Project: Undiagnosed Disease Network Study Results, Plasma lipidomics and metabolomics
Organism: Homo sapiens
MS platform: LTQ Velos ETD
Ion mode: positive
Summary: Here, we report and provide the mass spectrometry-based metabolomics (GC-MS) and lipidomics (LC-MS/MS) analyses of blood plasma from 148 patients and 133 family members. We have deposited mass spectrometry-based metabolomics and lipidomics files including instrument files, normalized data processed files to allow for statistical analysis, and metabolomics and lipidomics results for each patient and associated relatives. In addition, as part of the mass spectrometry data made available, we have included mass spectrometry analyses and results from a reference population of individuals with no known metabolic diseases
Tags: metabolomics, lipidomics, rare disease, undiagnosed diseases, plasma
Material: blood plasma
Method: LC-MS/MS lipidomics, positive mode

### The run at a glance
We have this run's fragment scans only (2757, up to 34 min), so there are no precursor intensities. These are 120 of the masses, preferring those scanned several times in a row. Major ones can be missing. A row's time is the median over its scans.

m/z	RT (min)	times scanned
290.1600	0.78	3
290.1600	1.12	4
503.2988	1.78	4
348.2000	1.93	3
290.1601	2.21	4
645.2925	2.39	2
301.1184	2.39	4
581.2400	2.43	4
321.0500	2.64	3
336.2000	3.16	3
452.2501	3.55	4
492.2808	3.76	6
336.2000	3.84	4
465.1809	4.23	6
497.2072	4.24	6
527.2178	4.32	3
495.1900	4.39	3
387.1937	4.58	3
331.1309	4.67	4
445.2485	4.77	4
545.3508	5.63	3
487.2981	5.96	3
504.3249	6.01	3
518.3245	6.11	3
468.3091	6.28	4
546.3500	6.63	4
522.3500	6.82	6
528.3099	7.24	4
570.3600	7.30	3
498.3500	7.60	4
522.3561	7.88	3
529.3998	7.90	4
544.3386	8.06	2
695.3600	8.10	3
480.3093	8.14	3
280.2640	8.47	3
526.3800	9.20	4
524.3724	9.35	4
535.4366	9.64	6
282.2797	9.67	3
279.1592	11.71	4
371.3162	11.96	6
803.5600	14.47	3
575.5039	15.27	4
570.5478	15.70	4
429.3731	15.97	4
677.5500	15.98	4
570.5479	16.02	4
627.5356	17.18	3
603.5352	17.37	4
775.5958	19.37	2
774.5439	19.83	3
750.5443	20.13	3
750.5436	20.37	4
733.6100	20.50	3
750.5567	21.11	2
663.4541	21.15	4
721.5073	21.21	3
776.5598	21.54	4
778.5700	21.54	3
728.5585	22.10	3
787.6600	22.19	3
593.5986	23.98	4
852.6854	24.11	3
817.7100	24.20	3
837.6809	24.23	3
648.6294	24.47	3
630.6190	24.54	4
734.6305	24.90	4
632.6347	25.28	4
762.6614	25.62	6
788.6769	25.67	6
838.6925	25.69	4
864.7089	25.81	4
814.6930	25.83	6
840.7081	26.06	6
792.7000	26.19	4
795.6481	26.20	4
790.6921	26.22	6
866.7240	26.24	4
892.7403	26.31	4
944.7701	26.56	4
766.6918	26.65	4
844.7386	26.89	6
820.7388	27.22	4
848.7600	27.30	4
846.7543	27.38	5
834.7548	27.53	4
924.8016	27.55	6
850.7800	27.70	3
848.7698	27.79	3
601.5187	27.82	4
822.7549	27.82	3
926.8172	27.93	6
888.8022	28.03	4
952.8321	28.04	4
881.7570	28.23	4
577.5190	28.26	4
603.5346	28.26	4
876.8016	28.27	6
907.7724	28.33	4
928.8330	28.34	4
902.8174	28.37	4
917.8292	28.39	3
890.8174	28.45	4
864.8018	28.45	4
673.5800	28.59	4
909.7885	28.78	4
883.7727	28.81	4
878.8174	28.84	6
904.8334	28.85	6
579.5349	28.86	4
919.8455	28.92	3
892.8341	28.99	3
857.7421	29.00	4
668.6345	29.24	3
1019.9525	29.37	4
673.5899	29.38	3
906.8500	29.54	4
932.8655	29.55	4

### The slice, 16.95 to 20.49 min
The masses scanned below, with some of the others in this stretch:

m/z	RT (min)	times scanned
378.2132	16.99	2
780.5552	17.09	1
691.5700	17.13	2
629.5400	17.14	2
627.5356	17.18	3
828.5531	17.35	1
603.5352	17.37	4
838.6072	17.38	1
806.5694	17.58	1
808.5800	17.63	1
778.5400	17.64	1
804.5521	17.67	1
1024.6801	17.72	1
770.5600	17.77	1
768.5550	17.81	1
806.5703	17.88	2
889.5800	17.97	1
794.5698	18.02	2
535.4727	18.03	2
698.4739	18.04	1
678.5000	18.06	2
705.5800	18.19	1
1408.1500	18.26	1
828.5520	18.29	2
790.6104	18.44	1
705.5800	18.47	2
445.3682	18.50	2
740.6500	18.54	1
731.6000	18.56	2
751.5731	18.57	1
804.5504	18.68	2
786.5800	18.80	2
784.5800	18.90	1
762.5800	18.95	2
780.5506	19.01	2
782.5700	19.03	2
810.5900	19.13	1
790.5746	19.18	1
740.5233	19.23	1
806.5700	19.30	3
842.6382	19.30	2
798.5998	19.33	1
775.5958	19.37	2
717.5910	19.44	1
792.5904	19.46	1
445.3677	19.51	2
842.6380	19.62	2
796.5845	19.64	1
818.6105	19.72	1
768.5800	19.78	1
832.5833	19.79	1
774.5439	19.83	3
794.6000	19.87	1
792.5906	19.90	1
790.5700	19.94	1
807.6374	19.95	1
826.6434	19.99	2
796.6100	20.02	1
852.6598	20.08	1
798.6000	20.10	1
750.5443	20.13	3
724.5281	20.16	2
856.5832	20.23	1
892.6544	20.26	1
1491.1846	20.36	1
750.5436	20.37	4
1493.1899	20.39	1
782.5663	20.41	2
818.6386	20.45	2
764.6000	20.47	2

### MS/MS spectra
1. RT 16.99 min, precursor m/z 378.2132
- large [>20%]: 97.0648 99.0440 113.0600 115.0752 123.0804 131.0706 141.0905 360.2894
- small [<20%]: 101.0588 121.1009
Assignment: Tentative formulas, best first: C17H32NO8+ 0.66. If right, neutral C17H28O8, [M+NH4]+. If C17H32NO8+: fragment formulas: 141.0905 C8H13O2+, 131.0706 C6H11O3+, 123.0804 C8H11O+, 121.1009 C9H13+, 115.0752 C6H11O2+, 113.0600 C6H9O2+, 99.0440 C5H7O2+, 97.0648 C6H9O+.

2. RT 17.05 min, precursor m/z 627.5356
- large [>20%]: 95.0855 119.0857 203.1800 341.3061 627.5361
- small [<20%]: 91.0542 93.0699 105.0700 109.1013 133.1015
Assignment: Tentative composition C41H71O4+.
Peak assignments: 91.0542: C7H7+; 93.0699: C7H9+; 95.0855: C7H11+; 105.0700: C8H9+; 109.1013: C8H13+; 119.0857: C9H11+; 133.1015: C10H13+; 203.1800: C15H23+; 341.3061: C21H41O3+; 627.5361: C41H71O4+ precursor

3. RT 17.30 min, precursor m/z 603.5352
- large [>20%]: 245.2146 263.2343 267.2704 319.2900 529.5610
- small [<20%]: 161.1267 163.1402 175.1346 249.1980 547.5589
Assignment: Tentative composition C39H71O4+.

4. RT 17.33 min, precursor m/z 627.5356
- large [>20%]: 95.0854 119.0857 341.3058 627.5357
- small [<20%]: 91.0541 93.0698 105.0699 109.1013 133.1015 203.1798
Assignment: Tentative composition C41H71O4+.
Peak assignments: 91.0541: C7H7+; 93.0698: C7H9+; 95.0854: C7H11+; 105.0699: C8H9+; 109.1013: C8H13+; 119.0857: C9H11+; 133.1015: C10H13+; 203.1798: C15H23+; 341.3058: C21H41O3+; 627.5357: C41H71O4+ precursor

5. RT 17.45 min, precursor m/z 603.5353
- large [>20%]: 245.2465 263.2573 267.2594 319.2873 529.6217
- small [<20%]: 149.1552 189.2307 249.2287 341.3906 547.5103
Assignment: Tentative composition C39H71O4+.

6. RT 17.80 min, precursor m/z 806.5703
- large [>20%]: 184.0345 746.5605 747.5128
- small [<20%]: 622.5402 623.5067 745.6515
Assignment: Tentative composition C46H81NO8P+. A better scan would help confirm this.

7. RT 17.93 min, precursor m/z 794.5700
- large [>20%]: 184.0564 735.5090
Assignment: Tentative composition C45H81NO8P+. A better scan would help confirm this.

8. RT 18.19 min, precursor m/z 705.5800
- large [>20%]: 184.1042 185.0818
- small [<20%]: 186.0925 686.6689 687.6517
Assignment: Tentative composition C40H82O7P+. A better scan would help confirm this. Some main peaks are unassigned, so the spectrum may be mixed.

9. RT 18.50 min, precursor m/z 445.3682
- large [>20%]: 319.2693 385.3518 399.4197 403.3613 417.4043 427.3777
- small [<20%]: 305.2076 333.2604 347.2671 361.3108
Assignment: Tentative composition C29H49O3+. Some main peaks are unassigned, so the spectrum may be mixed.

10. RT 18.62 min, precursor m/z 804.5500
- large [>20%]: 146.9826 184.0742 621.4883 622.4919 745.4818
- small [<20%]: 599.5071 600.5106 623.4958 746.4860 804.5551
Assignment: Likely formula C44H80NO8P ([M+Na]+, ion C44H80NNaO8P+). Confidence 0.83. Likely class: Glycerophospholipids.
Peak assignments: 146.9826: C2H5NaO4P+; 745.4818: C41H71NaO8P+; 804.5551: C44H80NNaO8P+ precursor

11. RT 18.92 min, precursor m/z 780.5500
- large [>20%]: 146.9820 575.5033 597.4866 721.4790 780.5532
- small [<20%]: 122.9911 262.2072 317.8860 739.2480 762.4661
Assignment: Likely formula C42H80NO8P ([M+Na]+, ion C42H80NNaO8P+). Confidence 0.82. Likely class: Glycerophospholipids.
Peak assignments: 146.9820: C2H5NaO4P+; 721.4790: C39H71NaO8P+; 780.5532: C42H80NNaO8P+ precursor

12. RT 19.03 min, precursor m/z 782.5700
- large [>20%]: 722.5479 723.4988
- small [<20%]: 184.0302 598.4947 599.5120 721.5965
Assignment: Probably PC 36:4, C44H80NO8P, as [M+H]+. A better scan would help confirm this. Confidence 0.86.
Peak assignments: 598.4947: C35H69NO4P+; 722.5479: C42H77NO6P+; 723.4988: C41H72O8P+

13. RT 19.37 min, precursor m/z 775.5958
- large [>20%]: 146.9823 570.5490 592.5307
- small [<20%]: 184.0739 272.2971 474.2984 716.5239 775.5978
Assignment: Tentative composition C42H84N2O8P+. A better scan would help confirm this. Confidence 0.79.
Peak assignments: 184.0739: C5H15NO4P+; 474.2984: C24H45NO6P+; 592.5307: C37H70NO4+; 716.5239: C39H75NO8P+; 775.5978: C42H84N2O8P+ precursor

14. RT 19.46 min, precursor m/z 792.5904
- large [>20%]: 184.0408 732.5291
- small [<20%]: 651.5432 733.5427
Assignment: Tentative composition C46H83NO7P+.

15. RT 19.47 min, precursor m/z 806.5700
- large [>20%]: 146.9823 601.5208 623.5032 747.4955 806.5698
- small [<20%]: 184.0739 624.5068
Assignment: Tentative composition C44H82NNaO8P+. Confidence 0.74. Likely class: Glycerophospholipids.
Peak assignments: 146.9823: C2H5NaO4P+; 601.5208: C39H69O4+; 747.4955: C41H73NaO8P+; 806.5698: C44H82NNaO8P+ precursor

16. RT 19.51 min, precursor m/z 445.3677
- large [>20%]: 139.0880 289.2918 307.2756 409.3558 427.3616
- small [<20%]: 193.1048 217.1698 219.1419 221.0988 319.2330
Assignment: Tentative composition C29H49O3+. A better scan would help confirm this. Some main peaks are unassigned, so the spectrum may be mixed.

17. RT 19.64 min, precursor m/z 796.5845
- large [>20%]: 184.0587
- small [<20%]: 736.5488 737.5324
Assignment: Tentative composition C45H83NO8P+.

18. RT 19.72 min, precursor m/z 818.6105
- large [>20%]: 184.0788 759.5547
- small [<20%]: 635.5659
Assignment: Tentative composition C48H85NO7P+. A better scan would help confirm this. Confidence 0.72.
Peak assignments: 635.5659: C43H73NO2+•; 759.5547: C45H78NO6P+•

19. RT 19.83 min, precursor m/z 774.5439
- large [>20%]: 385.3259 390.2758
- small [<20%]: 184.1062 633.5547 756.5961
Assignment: Tentative composition C45H77NO7P+. A better scan would help confirm this. Confidence 0.70.
Peak assignments: 390.2758: C20H41NO4P+

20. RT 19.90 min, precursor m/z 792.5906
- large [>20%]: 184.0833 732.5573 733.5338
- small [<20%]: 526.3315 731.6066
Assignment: Tentative composition C46H83NO7P+.

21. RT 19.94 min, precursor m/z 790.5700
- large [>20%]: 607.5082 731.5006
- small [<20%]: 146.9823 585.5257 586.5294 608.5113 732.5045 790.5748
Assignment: Likely formula C44H82NO7P ([M+Na]+, ion C44H82NNaO7P+). Confidence 0.74. Likely class: Glycerophospholipids.
Peak assignments: 146.9823: C2H5NaO4P+; 585.5257: C39H69O3+; 731.5006: C41H73NaO7P+; 790.5748: C44H82NNaO7P+ precursor

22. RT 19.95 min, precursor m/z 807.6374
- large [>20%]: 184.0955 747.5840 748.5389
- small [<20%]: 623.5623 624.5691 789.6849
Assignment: Tentative composition C47H88N2O6P+. A better scan would help confirm this.

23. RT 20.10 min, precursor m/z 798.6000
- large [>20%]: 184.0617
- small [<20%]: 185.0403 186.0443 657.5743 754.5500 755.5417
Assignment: Tentative composition C45H85NO8P+.
Peak assignments: 184.0617: C8H10NO4+

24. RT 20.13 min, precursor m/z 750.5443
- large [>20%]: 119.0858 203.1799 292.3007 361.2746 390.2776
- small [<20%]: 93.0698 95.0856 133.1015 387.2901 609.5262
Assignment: The ion is C43H77NO7P+. Confidence 1.00. Likely class: Glycerophospholipids.
Peak assignments: 93.0698: C7H9+; 95.0856: C7H11+; 119.0858: C9H11+; 133.1015: C10H13+; 203.1799: C15H23+; 292.3007: C20H38N+; 361.2746: C23H37O3+; 387.2901: C25H39O3+; 390.2776: C20H41NO4P+; 609.5262: C41H69O3+

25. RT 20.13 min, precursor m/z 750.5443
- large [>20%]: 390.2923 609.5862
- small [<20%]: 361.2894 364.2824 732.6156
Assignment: The ion is C43H77NO7P+. Confidence 0.92. Likely class: Glycerophospholipids. A better scan would help confirm this.
Peak assignments: 361.2894: C27H37+; 609.5862: C42H75NO+•

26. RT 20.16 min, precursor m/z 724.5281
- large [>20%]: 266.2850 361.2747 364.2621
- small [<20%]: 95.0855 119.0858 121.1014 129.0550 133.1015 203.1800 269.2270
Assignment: The ion is C41H75NO7P+. Confidence 1.00. Likely class: Glycerophospholipids.
Peak assignments: 95.0855: C7H11+; 119.0858: C9H11+; 121.1014: C9H13+; 129.0550: C6H9O3+; 133.1015: C10H13+; 203.1800: C15H23+; 266.2850: C18H36N+; 269.2270: C20H29+; 361.2747: C23H37O3+; 364.2621: C18H39NO4P+

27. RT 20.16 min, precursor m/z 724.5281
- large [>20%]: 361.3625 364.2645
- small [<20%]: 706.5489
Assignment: Tentative composition C41H75NO7P+. Confidence 0.90. Likely class: Glycerophospholipids. A better scan would help confirm this.
Peak assignments: 364.2645: C25H34NO+

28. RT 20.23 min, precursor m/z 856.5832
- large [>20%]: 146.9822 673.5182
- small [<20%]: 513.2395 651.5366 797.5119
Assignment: Tentatively the lipid PC 40:6 (C48H84NO8P, [M+Na]+). Confidence 0.61.
Peak assignments: 146.9822: C2H5NaO4P+; 651.5366: C43H71O4+; 797.5119: C45H75NaO8P+

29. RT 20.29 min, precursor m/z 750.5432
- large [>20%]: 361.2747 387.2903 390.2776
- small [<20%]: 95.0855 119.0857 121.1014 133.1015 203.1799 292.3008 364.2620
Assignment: The ion is C43H77NO7P+. Confidence 1.00. Likely class: Glycerophospholipids.
Peak assignments: 95.0855: C7H11+; 119.0857: C9H11+; 121.1014: C9H13+; 133.1015: C10H13+; 203.1799: C15H23+; 292.3008: C20H38N+; 361.2747: C23H37O3+; 364.2620: C18H39NO4P+; 387.2903: C25H39O3+; 390.2776: C20H41NO4P+

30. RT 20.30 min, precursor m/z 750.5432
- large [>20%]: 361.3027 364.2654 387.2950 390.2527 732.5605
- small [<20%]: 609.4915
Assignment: The ion is C43H77NO7P+. Confidence 0.97. Likely class: Glycerophospholipids. A better scan would help confirm this.
Peak assignments: 364.2654: C25H34NO+; 609.4915: C40H65O4+

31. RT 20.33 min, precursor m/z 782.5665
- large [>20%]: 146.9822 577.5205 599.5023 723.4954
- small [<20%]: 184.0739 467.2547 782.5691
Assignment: Lipid PC 34:1 (C42H82NO8P, [M+Na]+); chains and positions are not fixed. Confidence 0.97.
Peak assignments: 146.9822: C2H5NaO4P+; 467.2547: C23H41NaO6P+; 577.5205: C37H69O4+; 723.4954: C39H73NaO8P+; 782.5691: C42H82NNaO8P+ precursor

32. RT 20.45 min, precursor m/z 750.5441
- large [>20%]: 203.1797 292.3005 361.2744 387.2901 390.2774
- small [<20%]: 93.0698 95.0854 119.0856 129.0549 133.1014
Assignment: The ion is C43H77NO7P+. Confidence 1.00. Likely class: Glycerophospholipids.
Peak assignments: 93.0698: C7H9+; 95.0854: C7H11+; 119.0856: C9H11+; 129.0549: C6H9O3+; 133.1014: C10H13+; 203.1797: C15H23+; 292.3005: C20H38N+; 361.2744: C23H37O3+; 387.2901: C25H39O3+; 390.2774: C20H41NO4P+

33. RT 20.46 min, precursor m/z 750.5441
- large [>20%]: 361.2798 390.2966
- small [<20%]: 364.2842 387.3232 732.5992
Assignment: Tentative composition C43H77NO7P+.

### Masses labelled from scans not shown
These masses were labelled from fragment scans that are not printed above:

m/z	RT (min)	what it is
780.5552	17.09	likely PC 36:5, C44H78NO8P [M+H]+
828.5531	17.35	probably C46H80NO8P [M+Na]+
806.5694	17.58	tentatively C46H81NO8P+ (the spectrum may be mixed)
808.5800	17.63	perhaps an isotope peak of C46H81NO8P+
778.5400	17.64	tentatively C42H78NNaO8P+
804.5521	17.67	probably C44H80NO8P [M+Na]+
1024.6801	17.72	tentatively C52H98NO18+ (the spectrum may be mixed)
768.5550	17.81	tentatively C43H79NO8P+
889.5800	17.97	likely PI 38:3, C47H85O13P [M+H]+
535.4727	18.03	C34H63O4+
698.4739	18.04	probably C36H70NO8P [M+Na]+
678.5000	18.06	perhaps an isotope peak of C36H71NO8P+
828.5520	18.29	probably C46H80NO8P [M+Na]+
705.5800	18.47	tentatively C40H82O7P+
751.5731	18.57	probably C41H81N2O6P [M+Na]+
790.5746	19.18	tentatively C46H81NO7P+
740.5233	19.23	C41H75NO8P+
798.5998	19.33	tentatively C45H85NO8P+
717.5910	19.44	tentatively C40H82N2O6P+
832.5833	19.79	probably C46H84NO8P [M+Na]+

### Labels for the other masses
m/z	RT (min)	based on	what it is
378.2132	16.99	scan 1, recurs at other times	no label (perhaps background, or a peak's tail)
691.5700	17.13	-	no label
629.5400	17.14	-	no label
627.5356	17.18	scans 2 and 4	tentatively C41H71O4+
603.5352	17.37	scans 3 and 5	tentatively C39H71O4+
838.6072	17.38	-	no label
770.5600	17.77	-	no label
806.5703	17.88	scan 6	tentatively C46H81NO8P+
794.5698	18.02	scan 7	tentatively C45H81NO8P+
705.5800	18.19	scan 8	tentatively C40H82O7P+ (the spectrum may be mixed)
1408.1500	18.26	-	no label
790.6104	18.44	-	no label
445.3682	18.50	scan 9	tentatively C29H49O3+ (the spectrum may be mixed)
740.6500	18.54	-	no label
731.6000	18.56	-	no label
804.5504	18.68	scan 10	probably C44H80NO8P [M+Na]+
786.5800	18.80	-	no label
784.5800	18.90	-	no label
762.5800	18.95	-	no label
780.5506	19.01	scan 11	probably C42H80NO8P [M+Na]+
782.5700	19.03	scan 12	likely PC 36:4, C44H80NO8P [M+H]+
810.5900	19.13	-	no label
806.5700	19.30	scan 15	tentatively C44H82NNaO8P+
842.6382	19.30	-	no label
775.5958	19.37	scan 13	tentatively C42H84N2O8P+
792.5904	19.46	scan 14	tentatively C46H83NO7P+
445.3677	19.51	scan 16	tentatively C29H49O3+ (the spectrum may be mixed)
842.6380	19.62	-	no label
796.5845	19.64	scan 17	tentatively C45H83NO8P+
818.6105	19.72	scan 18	tentatively C48H85NO7P+
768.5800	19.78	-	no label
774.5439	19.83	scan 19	tentatively C45H77NO7P+
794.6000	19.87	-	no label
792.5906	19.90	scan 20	tentatively C46H83NO7P+
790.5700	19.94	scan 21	probably C44H82NO7P [M+Na]+
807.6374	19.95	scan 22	tentatively C47H88N2O6P+
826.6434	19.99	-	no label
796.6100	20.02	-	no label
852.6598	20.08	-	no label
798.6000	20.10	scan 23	tentatively C45H85NO8P+
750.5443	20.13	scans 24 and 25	C43H77NO7P+
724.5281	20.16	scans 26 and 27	C41H75NO7P+
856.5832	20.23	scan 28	tentatively PC 40:6, C48H84NO8P [M+Na]+
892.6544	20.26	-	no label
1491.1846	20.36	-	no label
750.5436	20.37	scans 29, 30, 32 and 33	C43H77NO7P+
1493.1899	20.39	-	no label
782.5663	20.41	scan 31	PC 34:1, C42H82NO8P [M+Na]+
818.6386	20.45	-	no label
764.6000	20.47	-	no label